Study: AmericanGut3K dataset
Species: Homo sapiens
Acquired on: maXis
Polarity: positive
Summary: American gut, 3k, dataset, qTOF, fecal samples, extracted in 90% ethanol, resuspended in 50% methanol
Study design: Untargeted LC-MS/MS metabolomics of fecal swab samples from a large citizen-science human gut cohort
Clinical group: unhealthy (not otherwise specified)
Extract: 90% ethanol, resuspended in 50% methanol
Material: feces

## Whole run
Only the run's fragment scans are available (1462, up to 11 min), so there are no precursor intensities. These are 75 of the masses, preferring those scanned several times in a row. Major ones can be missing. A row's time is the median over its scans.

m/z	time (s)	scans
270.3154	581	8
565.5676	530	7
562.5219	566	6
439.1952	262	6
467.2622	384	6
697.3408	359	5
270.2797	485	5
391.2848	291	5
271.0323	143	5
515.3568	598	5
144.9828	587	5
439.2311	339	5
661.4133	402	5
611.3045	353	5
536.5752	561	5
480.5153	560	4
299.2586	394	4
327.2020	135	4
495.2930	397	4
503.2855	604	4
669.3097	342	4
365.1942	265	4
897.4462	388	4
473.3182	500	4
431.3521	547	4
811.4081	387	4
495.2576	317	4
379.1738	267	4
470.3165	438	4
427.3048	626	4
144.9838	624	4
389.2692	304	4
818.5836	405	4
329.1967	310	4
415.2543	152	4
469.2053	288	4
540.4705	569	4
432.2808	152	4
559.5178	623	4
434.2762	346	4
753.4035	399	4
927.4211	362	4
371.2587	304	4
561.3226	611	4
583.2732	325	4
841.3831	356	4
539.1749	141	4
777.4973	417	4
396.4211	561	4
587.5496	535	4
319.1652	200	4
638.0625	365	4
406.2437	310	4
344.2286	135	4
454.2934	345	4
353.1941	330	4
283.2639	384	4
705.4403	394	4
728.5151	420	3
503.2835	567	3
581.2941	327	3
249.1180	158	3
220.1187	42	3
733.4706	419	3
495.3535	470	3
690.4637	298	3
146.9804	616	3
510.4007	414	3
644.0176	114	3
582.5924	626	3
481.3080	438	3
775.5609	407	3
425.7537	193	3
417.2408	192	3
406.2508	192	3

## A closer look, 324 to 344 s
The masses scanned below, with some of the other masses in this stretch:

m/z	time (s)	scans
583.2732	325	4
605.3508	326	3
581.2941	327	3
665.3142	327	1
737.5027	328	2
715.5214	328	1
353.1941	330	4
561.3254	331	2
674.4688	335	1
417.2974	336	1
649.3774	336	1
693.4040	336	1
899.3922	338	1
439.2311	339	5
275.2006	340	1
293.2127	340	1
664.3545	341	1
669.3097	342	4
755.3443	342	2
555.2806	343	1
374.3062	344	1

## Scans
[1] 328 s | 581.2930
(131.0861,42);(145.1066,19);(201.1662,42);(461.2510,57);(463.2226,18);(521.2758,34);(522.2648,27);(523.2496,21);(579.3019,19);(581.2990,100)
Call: Fragments with one fitting formula: 131.0861 C10H11+.

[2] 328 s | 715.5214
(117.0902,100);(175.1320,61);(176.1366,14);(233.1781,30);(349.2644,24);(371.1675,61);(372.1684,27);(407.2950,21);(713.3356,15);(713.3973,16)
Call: Best ion formula, uncertain: C36H75O13+.

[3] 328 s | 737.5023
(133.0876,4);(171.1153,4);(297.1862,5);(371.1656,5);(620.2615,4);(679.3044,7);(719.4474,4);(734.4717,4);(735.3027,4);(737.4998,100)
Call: Best ion formula, uncertain: C36H74NaO13+. This ion alone may not settle the call.

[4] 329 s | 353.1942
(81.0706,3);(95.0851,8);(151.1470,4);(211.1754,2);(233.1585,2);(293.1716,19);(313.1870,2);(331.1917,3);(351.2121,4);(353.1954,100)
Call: Neutral losses: C2H4O2 to 293.1716. Fragments with one fitting formula: 151.1470 C11H19+, 95.0851 C7H11+, 81.0706 C6H9+.

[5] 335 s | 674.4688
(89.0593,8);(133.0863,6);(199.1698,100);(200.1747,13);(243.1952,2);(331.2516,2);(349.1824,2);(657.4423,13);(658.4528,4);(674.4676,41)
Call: [M+NH4]+ of C32H64O13, probably CCCCCCCCCC(=O)OCCOCCOCCOCCOCCOCCOCCOCCOCCOCCOCCO. Confidence 0.75. Likely class: Fatty Acyls.
Peaks: m/z 674.4676 C32H68NO13+ precursor | m/z 657.4423 C32H65O13+ loss of NH3 | m/z 199.1698 C12H23O2+ | m/z 133.0863 C6H13O3+ | m/z 89.0593 C4H9O2+
Ranked candidates for C32H64O13 [M+NH4]+: 0.75 CCCCCCCCCC(=O)OCCOCCOCCOCCOCCOCCOCCOCCOCCOCCOCCO | 0.25 not listed

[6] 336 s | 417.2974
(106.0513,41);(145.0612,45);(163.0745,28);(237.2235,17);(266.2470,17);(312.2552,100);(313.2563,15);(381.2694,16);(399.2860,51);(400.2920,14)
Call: Best ion formula, uncertain: C21H41N2O6+. This scan alone may not settle the call.

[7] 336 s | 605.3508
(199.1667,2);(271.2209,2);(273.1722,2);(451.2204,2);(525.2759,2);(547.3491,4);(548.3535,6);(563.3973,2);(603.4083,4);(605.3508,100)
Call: The ion is C28H54NaO12+. This scan alone may not settle the call.

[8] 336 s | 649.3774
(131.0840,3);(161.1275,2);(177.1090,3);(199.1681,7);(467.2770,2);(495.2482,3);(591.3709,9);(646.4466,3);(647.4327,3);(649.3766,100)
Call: Best ion formula, uncertain: C30H58NaO13+. This scan alone may not settle the call.

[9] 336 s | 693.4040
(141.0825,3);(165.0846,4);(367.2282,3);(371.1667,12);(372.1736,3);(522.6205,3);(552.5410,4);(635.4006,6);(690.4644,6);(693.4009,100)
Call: Best ion formula, uncertain: C32H62NaO14+. This ion alone may not settle the call.

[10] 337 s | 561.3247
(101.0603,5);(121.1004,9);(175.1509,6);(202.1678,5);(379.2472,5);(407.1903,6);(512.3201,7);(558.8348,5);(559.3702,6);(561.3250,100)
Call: Best ion formula, uncertain: C26H50NaO11+. This scan alone may not settle the call.

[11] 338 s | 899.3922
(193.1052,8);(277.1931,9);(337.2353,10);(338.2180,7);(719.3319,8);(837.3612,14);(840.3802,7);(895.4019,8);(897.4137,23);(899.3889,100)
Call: Best ion formula, uncertain: C41H64NaO20+. This scan alone may not settle the call. Confidence 0.71.
Peaks: m/z 899.3889 C41H64NaO20+ precursor | m/z 840.3802 C41H60O18+•

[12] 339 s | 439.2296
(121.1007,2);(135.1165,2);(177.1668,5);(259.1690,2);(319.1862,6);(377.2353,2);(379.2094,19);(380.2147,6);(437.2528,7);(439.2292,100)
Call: Best ion formula, uncertain: C21H36NaO8+. This scan alone may not settle the call. Confidence 0.81.
Peaks: m/z 439.2292 C21H36NaO8+ precursor | m/z 379.2094 C19H32NaO6+ loss of C2H4O2 | m/z 319.1862 C17H28NaO4+ loss of C4H8O4 | m/z 135.1165 C10H15+ | m/z 121.1007 C9H13+

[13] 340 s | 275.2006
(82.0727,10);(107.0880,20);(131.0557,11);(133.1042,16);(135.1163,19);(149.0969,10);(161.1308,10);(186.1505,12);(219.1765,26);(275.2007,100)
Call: Best ion formula, uncertain: C18H27O2+. This scan alone may not settle the call.

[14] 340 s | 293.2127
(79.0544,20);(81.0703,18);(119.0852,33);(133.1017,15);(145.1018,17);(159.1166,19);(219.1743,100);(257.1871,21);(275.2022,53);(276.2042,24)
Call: Best ion formula, uncertain: C18H29O3+. This scan alone may not settle the call. Confidence 0.77.
Peaks: m/z 219.1743 C15H23O+ loss of C3H6O2 | m/z 159.1166 C12H15+ loss of C6H14O3 | m/z 145.1018 C11H13+ loss of C7H16O3 | m/z 133.1017 C10H13+ loss of C8H16O3 | m/z 119.0852 C9H11+ loss of C9H18O3 | m/z 81.0703 C6H9+ | m/z 79.0544 C6H7+

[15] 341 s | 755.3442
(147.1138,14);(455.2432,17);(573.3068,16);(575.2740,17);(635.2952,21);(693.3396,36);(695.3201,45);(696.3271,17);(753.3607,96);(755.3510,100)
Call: Neutral losses: C2H4O2 to 695.3201.

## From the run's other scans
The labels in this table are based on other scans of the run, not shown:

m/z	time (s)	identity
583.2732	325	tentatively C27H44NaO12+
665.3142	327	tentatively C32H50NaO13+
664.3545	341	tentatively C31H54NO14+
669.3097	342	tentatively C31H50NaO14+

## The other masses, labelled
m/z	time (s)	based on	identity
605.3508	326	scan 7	probably C28H54NaO12+
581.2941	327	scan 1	unassigned
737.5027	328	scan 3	tentatively C36H74NaO13+
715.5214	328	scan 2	tentatively C36H75O13+
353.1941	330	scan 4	unassigned
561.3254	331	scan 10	tentatively C26H50NaO11+
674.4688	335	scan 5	likely CCCCCCCCCC(=O)OCCOCCOCCOCCOCCOCCOCCOCCOCCOCCOCCO, C32H64O13 [M+NH4]+, usually a lab contaminant
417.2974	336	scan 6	tentatively C21H41N2O6+
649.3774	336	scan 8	tentatively C30H58NaO13+
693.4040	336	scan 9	tentatively C32H62NaO14+
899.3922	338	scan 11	tentatively C41H64NaO20+
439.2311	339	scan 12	tentatively C21H36NaO8+
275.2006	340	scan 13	tentatively C18H27O2+
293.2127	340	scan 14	tentatively C18H29O3+
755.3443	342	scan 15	unassigned
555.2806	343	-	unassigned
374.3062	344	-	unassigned